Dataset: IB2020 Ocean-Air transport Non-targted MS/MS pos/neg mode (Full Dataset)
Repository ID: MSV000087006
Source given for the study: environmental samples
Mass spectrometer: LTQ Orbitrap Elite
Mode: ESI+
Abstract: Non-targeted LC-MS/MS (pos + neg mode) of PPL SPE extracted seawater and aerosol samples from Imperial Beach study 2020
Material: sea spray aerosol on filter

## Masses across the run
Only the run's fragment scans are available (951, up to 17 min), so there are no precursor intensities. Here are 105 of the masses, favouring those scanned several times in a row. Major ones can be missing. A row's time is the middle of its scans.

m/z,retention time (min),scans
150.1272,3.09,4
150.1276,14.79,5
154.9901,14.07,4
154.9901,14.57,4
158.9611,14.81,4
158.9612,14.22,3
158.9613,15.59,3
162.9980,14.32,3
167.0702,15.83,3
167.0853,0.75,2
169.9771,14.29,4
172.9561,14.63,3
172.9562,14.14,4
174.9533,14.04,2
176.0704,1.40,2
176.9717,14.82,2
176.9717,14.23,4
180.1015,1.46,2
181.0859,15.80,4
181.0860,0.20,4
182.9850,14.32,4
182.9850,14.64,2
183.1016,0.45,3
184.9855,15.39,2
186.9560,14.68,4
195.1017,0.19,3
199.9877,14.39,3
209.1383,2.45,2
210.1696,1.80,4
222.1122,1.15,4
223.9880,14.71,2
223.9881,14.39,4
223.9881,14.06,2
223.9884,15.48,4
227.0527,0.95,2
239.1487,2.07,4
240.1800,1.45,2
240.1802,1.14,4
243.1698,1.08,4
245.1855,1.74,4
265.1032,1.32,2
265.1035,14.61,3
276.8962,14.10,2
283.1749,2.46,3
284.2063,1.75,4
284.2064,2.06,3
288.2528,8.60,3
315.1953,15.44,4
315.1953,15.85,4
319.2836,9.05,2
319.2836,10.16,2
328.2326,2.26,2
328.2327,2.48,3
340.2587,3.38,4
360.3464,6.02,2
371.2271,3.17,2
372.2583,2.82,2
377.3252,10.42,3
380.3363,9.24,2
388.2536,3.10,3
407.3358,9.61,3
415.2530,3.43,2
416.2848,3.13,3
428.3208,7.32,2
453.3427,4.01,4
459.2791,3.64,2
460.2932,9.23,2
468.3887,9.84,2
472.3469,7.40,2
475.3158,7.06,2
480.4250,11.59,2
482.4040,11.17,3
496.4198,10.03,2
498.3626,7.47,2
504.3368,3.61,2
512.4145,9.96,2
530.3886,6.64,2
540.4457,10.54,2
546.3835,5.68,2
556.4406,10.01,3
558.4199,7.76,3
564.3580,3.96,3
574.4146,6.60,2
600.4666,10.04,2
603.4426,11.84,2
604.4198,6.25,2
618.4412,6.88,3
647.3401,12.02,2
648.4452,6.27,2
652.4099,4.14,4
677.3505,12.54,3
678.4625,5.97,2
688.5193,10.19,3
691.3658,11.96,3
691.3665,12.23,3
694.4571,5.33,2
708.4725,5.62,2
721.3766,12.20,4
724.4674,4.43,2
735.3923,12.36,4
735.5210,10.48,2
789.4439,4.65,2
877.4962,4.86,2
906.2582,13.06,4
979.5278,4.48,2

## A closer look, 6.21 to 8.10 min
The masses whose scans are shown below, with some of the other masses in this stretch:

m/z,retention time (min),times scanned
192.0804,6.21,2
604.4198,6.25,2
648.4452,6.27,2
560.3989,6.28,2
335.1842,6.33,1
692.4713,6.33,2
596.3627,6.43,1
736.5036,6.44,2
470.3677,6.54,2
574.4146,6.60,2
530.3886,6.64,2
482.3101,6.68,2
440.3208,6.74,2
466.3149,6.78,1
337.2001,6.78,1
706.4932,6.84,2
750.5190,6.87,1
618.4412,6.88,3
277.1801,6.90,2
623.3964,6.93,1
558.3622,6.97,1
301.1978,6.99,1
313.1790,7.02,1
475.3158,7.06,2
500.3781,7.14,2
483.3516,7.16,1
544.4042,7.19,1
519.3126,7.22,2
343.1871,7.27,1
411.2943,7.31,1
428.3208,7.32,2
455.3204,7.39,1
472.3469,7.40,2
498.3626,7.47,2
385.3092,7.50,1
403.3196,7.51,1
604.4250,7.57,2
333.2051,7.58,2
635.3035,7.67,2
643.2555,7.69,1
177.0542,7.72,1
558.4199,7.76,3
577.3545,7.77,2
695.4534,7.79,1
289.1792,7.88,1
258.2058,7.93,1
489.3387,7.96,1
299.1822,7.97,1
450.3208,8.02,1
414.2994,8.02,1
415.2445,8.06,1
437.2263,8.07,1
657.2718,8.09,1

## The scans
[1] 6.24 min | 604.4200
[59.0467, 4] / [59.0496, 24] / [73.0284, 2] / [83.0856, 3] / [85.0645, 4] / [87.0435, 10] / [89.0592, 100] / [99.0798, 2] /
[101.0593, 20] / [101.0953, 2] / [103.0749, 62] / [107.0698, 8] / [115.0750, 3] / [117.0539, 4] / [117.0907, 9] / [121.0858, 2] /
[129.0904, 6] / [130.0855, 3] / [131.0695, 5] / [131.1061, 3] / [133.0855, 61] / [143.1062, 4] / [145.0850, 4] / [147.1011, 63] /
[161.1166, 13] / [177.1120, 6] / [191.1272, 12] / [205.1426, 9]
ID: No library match. Ranked ion formulas (unconfirmed): C35H58NO7+, score 0.70. Assuming C35H58NO7+: fragment formulas: 205.1426 C10H21O4+, 191.1272 C9H19O4+, 161.1166 C8H17O3+, 147.1011 C7H15O3+, 145.0850 C7H13O3+, 131.0695 C6H11O3+, 129.0904 C7H13O2+, 117.0907 C6H13O2+, 117.0539 C5H9O3+, 107.0698 C4H11O3+, 103.0749 C5H11O2+, 101.0593 C5H9O2+, 87.0435 C4H7O2+, 59.0496 C3H7O+.

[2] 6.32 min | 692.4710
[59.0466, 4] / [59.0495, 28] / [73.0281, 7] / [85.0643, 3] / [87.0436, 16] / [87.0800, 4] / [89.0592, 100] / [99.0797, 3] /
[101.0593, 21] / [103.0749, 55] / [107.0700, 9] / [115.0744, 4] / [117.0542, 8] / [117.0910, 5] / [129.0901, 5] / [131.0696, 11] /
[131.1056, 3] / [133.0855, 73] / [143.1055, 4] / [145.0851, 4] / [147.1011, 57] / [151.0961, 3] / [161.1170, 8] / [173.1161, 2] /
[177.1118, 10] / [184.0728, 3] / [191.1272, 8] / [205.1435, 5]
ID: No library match. Ranked ion formulas (unconfirmed): C39H66NO9+, score 0.74. The first would be C39H65NO9 as [M+H]+. Assuming C39H66NO9+: peaks explained: 205.1435 C10H21O4+, 191.1272 C9H19O4+, 161.1170 C8H17O3+, 147.1011 C7H15O3+, 131.0696 C6H11O3+, 129.0901 C7H13O2+, 117.0910 C6H13O2+, 117.0542 C5H9O3+, 107.0700 C4H11O3+, 103.0749 C5H11O2+, 101.0593 C5H9O2+, 87.0436 C4H7O2+, 73.0281 C3H5O2+, 59.0495 C3H7O+.

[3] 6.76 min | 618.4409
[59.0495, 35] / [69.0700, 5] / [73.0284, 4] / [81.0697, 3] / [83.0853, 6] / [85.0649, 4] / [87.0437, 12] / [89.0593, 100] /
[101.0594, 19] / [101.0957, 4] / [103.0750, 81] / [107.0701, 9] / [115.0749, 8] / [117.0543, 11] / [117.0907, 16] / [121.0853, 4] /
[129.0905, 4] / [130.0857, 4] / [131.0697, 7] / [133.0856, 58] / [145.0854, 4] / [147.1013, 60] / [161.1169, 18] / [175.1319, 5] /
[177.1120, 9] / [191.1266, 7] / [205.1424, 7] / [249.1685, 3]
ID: Likely formula C29H60O12 ([M+NH4]+, ion C29H64NO12+). (p = 0.94). Likely class: Organooxygen compounds.
Peak formulas, by exact mass:
  59.0495 = C3H7O+
  69.0700 = C5H9+
  73.0284 = C3H5O2+
  83.0853 = C6H11+
  87.0437 = C4H7O2+
  89.0593 = C4H9O2+
  101.0594 = C5H9O2+
  103.0750 = C5H11O2+
  107.0701 = C4H11O3+
  115.0749 = C6H11O2+
  117.0543 = C5H9O3+
  117.0907 = C6H13O2+
  131.0697 = C6H11O3+
  133.0856 = C6H13O3+
  147.1013 = C7H15O3+
  161.1169 = C8H17O3+
  175.1319 = C9H19O3+
  177.1120 = C8H17O4+
  191.1266 = C9H19O4+
  205.1424 = C10H21O4+

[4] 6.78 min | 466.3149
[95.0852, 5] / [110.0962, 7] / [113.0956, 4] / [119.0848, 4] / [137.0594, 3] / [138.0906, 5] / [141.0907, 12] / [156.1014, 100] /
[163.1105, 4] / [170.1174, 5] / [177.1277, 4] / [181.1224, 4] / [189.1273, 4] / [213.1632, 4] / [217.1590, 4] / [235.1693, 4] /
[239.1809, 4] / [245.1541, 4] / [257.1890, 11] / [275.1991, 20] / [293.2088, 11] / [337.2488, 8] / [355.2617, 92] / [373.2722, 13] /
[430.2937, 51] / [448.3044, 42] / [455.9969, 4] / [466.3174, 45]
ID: Composition C26H44NO6+; not identified further. (p = 1.00).
Peak formulas, by exact mass:
  95.0852 = C7H11+
  110.0962 = C7H12N+
  138.0906 = C8H12NO+
  141.0907 = C8H13O2+
  156.1014 = C8H14NO2+
  170.1174 = C9H16NO2+
  181.1224 = C11H17O2+
  213.1632 = C16H21+
  217.1590 = C15H21O+
  235.1693 = C15H23O2+
  257.1890 = C18H25O+
  275.1991 = C18H27O2+
  355.2617 = C24H35O2+
  373.2722 = C24H37O3+ loss of C2H7NO3
  430.2937 = C26H40NO4+ loss of 2 H2O
  448.3044 = C26H42NO5+ loss of H2O
  466.3174 = precursor

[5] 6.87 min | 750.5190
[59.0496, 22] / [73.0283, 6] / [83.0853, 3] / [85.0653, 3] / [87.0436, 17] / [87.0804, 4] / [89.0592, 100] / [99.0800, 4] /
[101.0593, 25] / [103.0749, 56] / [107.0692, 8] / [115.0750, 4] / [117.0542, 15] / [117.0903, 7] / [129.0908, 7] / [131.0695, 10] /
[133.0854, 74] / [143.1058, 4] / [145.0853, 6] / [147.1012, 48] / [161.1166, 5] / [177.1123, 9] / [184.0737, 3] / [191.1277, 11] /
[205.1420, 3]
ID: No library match. No confident formula. By mass alone: 161.1166 C8H17O3+, 147.1012 C7H15O3+, 145.0853 C7H13O3+, 133.0854 C6H13O3+, 131.0695 C6H11O3+, 129.0908 C7H13O2+, 117.0903 C6H13O2+, 117.0542 C5H9O3+, 103.0749 C5H11O2+, 101.0593 C5H9O2+, 89.0592 C4H9O2+, 87.0436 C4H7O2+, 73.0283 C3H5O2+. Commonly read as 133.0854 (polyethylene glycol unit), 89.0592 (polyethylene glycol unit), though other structures fit.

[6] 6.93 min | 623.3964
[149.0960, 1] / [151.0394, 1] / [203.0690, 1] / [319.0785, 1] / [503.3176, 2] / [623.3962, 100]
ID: Elutes with scan 3, and together they fit one molecule, C29H60O12, as [M+NH4]+ there and [M+Na]+ here. That would make the ion C29H60NaO12+.
Peak formulas, by exact mass:
  149.0960 = C10H13O+
  151.0394 = C8H7O3+
  203.0690 = C12H11O3+
  503.3176 = C24H48NaO9+
  623.3962 = precursor

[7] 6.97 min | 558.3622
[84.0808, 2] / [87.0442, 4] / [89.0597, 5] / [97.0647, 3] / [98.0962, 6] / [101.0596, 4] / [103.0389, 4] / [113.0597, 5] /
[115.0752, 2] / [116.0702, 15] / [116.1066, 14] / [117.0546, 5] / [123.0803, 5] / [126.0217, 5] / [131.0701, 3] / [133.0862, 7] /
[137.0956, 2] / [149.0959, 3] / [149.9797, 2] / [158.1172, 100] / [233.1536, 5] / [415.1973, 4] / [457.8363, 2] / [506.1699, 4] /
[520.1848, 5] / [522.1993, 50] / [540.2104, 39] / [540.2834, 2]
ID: Ion formula probably C29H52NO9+. (p = 0.59).
Peak formulas, by exact mass:
  89.0597 = C4H9O2+
  98.0962 = C6H12N+
  101.0596 = C5H9O2+
  113.0597 = C6H9O2+
  116.0702 = C5H10NO2+
  116.1066 = C6H14NO+
  117.0546 = C5H9O3+
  123.0803 = C8H11O+
  133.0862 = C6H13O3+
  158.1172 = C8H16NO2+
  233.1536 = C15H21O2+

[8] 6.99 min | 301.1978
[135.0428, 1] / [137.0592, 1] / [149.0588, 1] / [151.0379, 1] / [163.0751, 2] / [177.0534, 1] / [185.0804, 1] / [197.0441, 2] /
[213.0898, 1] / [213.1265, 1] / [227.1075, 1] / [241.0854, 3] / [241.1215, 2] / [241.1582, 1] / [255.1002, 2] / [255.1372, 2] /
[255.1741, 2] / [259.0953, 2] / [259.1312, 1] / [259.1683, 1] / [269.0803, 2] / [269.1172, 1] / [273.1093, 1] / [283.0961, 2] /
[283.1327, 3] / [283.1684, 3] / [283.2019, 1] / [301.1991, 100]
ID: Composition C14H30NaO5+; not identified further. This ion alone may not settle the call.

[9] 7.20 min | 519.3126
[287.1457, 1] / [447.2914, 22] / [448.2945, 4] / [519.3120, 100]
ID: Likely formula C24H48O10 ([M+Na]+, ion C24H48NaO10+). (p = 0.97). Likely class: Carboxylic acids and derivatives.
Structure candidates for C24H48O10 [M+Na]+, most likely first:
  CCCCCCCOCCOCCOCCOCCOCCOCCOCCOCCC(=O)O, p=0.39
  CC(O)COC(C)COC(C)COC(C)COC(C)COC(C)COC(C)COCCC(=O)O, p=0.06
  none of these, p=0.55
Peak formulas, by exact mass:
  447.2914 = C21H44NaO8+ loss of C3H4O2
  519.3120 = precursor

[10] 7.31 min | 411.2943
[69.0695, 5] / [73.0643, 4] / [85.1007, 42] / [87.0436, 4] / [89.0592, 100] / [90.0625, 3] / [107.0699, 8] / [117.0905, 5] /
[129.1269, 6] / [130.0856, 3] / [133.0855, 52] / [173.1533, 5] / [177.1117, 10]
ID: Likely formula C20H42O8 ([M+H]+, ion C20H43O8+). (p = 0.98). Likely class: Organooxygen compounds.
Structure candidates for C20H42O8 [M+H]+, most likely first:
  CCCCCCOCCOCCOCCOCCOCCOCCOCCO, p=0.39
  CCC(C)CCOCCOCCOCCOCCOCCOCCOCCO, p=0.06
  none of these, p=0.55
Peak formulas, by exact mass:
  69.0695 = C5H9+
  73.0643 = C4H9O+
  85.1007 = C6H13+
  89.0592 = C4H9O2+
  107.0699 = C4H11O3+
  117.0905 = C6H13O2+
  129.1269 = C8H17O+
  133.0855 = C6H13O3+
  173.1533 = C10H21O2+
  177.1117 = C8H17O4+

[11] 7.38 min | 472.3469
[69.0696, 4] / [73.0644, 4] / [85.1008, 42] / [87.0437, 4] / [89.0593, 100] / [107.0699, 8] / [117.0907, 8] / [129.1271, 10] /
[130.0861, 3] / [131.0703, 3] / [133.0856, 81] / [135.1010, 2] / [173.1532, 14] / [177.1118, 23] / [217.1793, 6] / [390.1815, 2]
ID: Tentatively CCCCCCOCCOCCOCCOCCOCCOCCOCCOCCO (C22H46O9, [M+NH4]+). (p = 0.59). Likely class: Organooxygen compounds.
Structure candidates for C22H46O9 [M+NH4]+, most likely first:
  CCCCCCOCCOCCOCCOCCOCCOCCOCCOCCO, p=0.59
  CCC(C)CCOCCOCCOCCOCCOCCOCCOCCOCCO, p=0.08
  none of these, p=0.33
Peak formulas, by exact mass:
  73.0644 = C4H9O+
  85.1008 = C6H13+
  87.0437 = C4H7O2+
  89.0593 = C4H9O2+
  107.0699 = C4H11O3+
  117.0907 = C6H13O2+
  129.1271 = C8H17O+
  133.0856 = C6H13O3+
  173.1532 = C10H21O2+
  177.1118 = C8H17O4+
  217.1793 = C12H25O3+

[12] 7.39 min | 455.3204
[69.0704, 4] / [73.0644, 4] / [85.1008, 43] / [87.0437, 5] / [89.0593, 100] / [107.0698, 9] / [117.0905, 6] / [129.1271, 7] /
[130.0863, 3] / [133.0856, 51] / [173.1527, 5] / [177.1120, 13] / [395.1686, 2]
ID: Comes out with scan 11, and together they fit one molecule, C22H46O9, as [M+NH4]+ there and [M+H]+ here. So this ion is probably C22H47O9+.
Peak formulas, by exact mass:
  73.0644 = C4H9O+
  85.1008 = C6H13+
  87.0437 = C4H7O2+
  89.0593 = C4H9O2+
  107.0698 = C4H11O3+
  117.0905 = C6H13O2+
  129.1271 = C8H17O+
  133.0856 = C6H13O3+
  173.1527 = C10H21O2+
  177.1120 = C8H17O4+

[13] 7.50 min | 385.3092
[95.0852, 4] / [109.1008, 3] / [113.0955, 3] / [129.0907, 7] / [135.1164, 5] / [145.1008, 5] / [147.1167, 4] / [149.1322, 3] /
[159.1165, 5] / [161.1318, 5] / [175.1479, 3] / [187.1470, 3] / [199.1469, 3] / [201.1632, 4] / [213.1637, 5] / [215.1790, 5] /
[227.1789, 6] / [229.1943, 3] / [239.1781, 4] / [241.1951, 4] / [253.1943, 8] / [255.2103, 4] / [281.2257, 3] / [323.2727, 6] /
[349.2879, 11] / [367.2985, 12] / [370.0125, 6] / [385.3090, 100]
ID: Composition C26H41O2+; not identified further. (p = 0.99). Likely class: Steroids and steroid derivatives.
Peak formulas, by exact mass:
  95.0852 = C7H11+
  109.1008 = C8H13+
  113.0955 = C7H13O+
  129.0907 = C7H13O2+
  135.1164 = C10H15+
  145.1008 = C11H13+
  147.1167 = C11H15+
  149.1322 = C11H17+
  159.1165 = C12H15+
  161.1318 = C12H17+
  175.1479 = C13H19+
  187.1470 = C14H19+
  199.1469 = C15H19+
  201.1632 = C15H21+
  213.1637 = C16H21+
  215.1790 = C16H23+
  227.1789 = C17H23+
  229.1943 = C17H25+
  239.1781 = C18H23+
  241.1951 = C18H25+
  253.1943 = C19H25+
  255.2103 = C19H27+
  281.2257 = C21H29+
  323.2727 = C24H35+ loss of C2H6O2
  349.2879 = C26H37+ loss of 2 H2O
  367.2985 = C26H39O+ loss of H2O
  385.3090 = precursor

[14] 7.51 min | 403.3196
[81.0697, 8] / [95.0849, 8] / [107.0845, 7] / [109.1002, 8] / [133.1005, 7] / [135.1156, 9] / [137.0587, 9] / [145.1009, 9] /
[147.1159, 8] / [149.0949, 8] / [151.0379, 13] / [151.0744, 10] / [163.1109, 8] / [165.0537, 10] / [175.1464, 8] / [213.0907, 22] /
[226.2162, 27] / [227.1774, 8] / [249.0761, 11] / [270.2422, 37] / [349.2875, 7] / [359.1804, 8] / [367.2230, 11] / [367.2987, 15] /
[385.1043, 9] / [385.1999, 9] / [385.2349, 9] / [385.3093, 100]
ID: Composition C26H43O3+; not identified further. (p = 0.99).
Structure candidates for C26H42O3 [M+H]+, most likely first:
  CC(CCCC(C)(C)O)C1CCC2C(=CC=C3CC(O)CCC3=O)CCCC21C, p=0.31
  C=C1C(=CC=C2CCCC3(C)C2CCC3C(C)CCC(C)(C)O)CC(O)CC1O, p=0.11
  none of these, p=0.58
Peak formulas, by exact mass:
  81.0697 = C6H9+
  95.0849 = C7H11+
  107.0845 = C8H11+
  109.1002 = C8H13+
  133.1005 = C10H13+
  135.1156 = C10H15+
  137.0587 = C8H9O2+
  145.1009 = C11H13+
  147.1159 = C11H15+
  149.0949 = C10H13O+
  151.0379 = C8H7O3+
  151.0744 = C9H11O2+
  163.1109 = C11H15O+
  165.0537 = C9H9O3+
  349.2875 = C26H37+ loss of 3 H2O
  367.2987 = C26H39O+ loss of 2 H2O
  385.3093 = C26H41O2+ loss of H2O

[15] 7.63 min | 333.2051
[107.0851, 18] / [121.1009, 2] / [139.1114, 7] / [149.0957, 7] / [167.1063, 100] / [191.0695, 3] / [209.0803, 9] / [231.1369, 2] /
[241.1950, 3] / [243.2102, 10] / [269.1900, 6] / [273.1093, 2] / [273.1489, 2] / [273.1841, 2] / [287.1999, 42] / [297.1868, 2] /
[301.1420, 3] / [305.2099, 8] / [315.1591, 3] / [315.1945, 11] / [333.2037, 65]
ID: [M+H]+ of C20H28O4. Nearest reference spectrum 9-hydroxy-7-(2-hydroxypropan-2-yl)-1,4a-dimethyl-2,3,4,9,10,10a-hexahydrophenanthrene-1-carboxylic acid, C12CC(O)c3cc(C(C)(C)O)ccc3C1(C)CCCC2(C)C(=O)O; the fit is partial, so an isomer is as likely. (Prenol lipids).
Peak formulas, by exact mass:
  107.0851 = C8H11+
  121.1009 = C9H13+
  139.1114 = C9H15O+
  149.0957 = C10H13O+
  167.1063 = C10H15O2+
  231.1369 = C15H19O2+
  241.1950 = C18H25+ loss of C2H4O4
  243.2102 = C18H27+ loss of C2H2O4
  269.1900 = C19H25O+ loss of CH2O2 + H2O
  287.1999 = C19H27O2+ loss of CH2O2
  315.1945 = C20H27O3+ loss of H2O
  333.2037 = precursor

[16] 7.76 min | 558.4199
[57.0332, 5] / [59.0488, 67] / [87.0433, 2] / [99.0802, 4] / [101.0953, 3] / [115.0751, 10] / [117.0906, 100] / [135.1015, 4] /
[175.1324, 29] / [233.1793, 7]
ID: C27H56O10, seen as [M+NH4]+; assigned to PPG (9), CC(O)COC(C)COC(C)COC(C)COC(C)COC(C)COC(C)COC(C)COC(C)CO. (p = 0.95).
Structure candidates for C27H56O10 [M+NH4]+, most likely first:
  PPG (9), CC(O)COC(C)COC(C)COC(C)COC(C)COC(C)COC(C)COC(C)COC(C)CO, p=0.95
  none of these, p=0.05
Peak formulas, by exact mass:
  57.0332 = C3H5O+
  59.0488 = C3H7O+
  115.0751 = C6H11O2+
  117.0906 = C6H13O2+
  175.1324 = C9H19O3+

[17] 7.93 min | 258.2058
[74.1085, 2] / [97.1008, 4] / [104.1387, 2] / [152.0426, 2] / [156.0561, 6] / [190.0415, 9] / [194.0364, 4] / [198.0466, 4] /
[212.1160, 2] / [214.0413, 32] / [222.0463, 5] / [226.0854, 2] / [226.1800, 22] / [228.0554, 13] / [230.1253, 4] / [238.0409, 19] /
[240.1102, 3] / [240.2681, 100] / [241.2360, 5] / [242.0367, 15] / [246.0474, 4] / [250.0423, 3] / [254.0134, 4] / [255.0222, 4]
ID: Composition C14H28NO3+; not identified further. This scan alone may not settle the call.

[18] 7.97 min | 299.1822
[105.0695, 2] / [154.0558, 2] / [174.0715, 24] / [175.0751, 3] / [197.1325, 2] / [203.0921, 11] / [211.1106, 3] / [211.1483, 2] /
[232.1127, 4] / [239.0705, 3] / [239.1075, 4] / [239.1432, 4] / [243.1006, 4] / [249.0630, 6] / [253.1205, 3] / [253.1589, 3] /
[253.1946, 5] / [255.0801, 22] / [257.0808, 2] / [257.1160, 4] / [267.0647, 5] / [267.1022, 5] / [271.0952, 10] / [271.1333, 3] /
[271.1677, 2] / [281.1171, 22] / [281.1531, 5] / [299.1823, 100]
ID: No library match. No confident formula. By mass alone: 105.0695 C8H9+.

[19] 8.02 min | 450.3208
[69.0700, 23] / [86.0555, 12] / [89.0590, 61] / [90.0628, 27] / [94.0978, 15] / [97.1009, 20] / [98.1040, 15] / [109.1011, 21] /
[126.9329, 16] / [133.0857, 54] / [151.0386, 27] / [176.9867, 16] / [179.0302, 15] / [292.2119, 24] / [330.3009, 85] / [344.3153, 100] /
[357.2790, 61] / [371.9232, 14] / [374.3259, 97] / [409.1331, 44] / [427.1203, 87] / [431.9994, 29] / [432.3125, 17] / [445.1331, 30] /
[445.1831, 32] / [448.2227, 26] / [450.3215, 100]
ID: Ion formula probably C26H44NO5+.

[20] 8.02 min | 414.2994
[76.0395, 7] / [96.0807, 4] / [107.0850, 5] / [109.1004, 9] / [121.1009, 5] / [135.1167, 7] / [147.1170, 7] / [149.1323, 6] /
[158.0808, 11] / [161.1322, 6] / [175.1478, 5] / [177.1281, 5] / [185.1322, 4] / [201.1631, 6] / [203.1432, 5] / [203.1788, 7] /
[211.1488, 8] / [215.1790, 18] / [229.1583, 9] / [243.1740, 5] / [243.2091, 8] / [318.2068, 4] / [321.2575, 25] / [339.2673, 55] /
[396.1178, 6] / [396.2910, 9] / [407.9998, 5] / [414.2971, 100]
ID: Composition C26H40NO3+; not identified further. (p = 1.00). Likely class: Steroids and steroid derivatives.
Peak formulas, by exact mass:
  76.0395 = C2H6NO2+
  96.0807 = C6H10N+
  107.0850 = C8H11+
  109.1004 = C8H13+
  121.1009 = C9H13+
  135.1167 = C10H15+
  147.1170 = C11H15+
  149.1323 = C11H17+
  158.0808 = C7H12NO3+
  161.1322 = C12H17+
  175.1478 = C13H19+
  185.1322 = C14H17+
  201.1631 = C15H21+
  203.1432 = C14H19O+
  203.1788 = C15H23+
  215.1790 = C16H23+
  229.1583 = C16H21O+
  243.1740 = C17H23O+
  243.2091 = C18H27+
  321.2575 = C24H33+ loss of C2H7NO3
  339.2673 = C24H35O+ loss of C2H5NO2
  414.2971 = precursor

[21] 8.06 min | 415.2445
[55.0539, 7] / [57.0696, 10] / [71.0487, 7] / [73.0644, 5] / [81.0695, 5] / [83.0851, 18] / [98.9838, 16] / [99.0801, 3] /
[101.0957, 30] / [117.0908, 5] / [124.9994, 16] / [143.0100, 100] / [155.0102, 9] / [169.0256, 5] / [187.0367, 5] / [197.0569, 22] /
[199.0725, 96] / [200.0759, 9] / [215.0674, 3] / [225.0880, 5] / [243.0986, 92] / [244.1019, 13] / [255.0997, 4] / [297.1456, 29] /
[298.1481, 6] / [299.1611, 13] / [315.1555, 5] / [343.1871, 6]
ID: Likely formula C18H39O8P ([M+H]+, ion C18H40O8P+). (p = 0.97). Likely class: Organic phosphoric acids and derivatives.
Peak formulas, by exact mass:
  55.0539 = C4H7+
  57.0696 = C4H9+
  71.0487 = C4H7O+
  73.0644 = C4H9O+
  81.0695 = C6H9+
  83.0851 = C6H11+
  98.9838 = H4O4P+
  101.0957 = C6H13O+
  117.0908 = C6H13O2+
  124.9994 = C2H6O4P+
  143.0100 = C2H8O5P+
  155.0102 = C3H8O5P+
  169.0256 = C4H10O5P+
  187.0367 = C4H12O6P+
  197.0569 = C6H14O5P+
  199.0725 = C6H16O5P+
  225.0880 = C8H18O5P+
  243.0986 = C8H20O6P+
  297.1456 = C12H26O6P+
  299.1611 = C12H28O6P+
  315.1555 = C12H28O7P+
  343.1871 = C14H32O7P+ loss of C4H8O

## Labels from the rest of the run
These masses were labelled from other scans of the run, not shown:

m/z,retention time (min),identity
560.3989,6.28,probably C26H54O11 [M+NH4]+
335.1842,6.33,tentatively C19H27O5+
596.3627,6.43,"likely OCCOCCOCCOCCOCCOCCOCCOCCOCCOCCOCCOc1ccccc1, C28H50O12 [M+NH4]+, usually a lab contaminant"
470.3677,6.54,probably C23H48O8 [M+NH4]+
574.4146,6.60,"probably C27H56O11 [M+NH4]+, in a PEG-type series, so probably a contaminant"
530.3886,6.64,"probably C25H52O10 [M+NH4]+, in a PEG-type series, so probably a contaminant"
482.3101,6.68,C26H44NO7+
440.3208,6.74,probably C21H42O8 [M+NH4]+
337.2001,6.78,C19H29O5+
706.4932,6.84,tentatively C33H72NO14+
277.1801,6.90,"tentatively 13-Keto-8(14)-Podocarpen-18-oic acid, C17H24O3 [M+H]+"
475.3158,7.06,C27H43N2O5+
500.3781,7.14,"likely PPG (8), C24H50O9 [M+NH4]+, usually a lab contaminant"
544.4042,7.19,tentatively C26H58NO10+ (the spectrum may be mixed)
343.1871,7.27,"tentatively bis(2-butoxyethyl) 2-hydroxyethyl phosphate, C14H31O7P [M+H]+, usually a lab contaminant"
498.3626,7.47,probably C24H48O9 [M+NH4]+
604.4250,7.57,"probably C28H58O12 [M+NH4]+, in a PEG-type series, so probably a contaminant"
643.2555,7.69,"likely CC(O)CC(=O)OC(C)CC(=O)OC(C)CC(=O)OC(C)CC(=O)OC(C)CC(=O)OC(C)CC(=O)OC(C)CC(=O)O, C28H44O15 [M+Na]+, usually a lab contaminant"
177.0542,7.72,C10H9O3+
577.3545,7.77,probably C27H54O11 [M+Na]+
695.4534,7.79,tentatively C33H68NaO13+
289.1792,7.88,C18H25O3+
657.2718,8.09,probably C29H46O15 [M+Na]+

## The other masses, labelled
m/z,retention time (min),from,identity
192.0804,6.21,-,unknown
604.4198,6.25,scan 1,unknown
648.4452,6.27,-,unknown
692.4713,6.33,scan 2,unknown
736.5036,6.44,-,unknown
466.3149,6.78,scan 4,C26H44NO6+
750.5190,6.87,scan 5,unknown
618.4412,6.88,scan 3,"probably C29H60O12 [M+NH4]+, in a PEG-type series, so probably a contaminant"
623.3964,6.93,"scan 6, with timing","probably [M+Na]+ of the molecule that gives 618.4412 (C29H60O12), in a PEG-type series, so probably a contaminant"
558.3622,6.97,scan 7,tentatively C29H52NO9+
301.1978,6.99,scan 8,probably C14H30NaO5+
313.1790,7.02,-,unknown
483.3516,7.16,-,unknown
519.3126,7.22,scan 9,probably C24H48O10 [M+Na]+
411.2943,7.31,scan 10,probably C20H42O8 [M+H]+
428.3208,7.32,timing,probably [M+NH4]+ of the molecule that gives 411.2943 (C20H42O8)
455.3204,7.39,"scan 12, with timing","probably [M+H]+ of the molecule that gives 472.3469 (tentatively CCCCCCOCCOCCOCCOCCOCCOCCOCCOCCO), usually a lab contaminant"
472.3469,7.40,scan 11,"tentatively CCCCCCOCCOCCOCCOCCOCCOCCOCCOCCO, C22H46O9 [M+NH4]+, usually a lab contaminant"
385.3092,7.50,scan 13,C26H41O2+
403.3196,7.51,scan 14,C26H43O3+
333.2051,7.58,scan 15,"tentatively 9-hydroxy-7-(2-hydroxypropan-2-yl)-1,4a-dimethyl-2,3,4,9,10,10a-hexahydrophenanthrene-1-carboxylic acid or an isomer, C20H28O4 [M+H]+"
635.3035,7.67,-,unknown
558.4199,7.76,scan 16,"PPG (9), C27H56O10 [M+NH4]+, usually a lab contaminant"
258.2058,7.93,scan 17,probably C14H28NO3+
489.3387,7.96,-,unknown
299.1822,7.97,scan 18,unknown
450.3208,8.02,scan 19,tentatively C26H44NO5+
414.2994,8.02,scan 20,C26H40NO3+
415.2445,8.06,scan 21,probably C18H39O8P [M+H]+
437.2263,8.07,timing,probably [M+Na]+ of the molecule that gives 415.2445 (C18H39O8P)

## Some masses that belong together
- At 6.88 min, 2 masses probably come from one molecule, C29H60O12, in a PEG-type series, so probably a contaminant: 618.4412 [M+NH4]+ and 623.3964 [M+Na]+.
- At 7.31 min, 2 masses probably come from one molecule, C20H42O8: 411.2943 [M+H]+ and 428.3208 [M+NH4]+.
- At 7.40 min, 2 masses probably come from one molecule, tentatively CCCCCCOCCOCCOCCOCCOCCOCCOCCOCCO (C22H46O9), usually a lab contaminant: 472.3469 [M+NH4]+ and 455.3204 [M+H]+.
- At 8.06 min, 2 masses probably come from one molecule, C18H39O8P: 415.2445 [M+H]+ and 437.2263 [M+Na]+.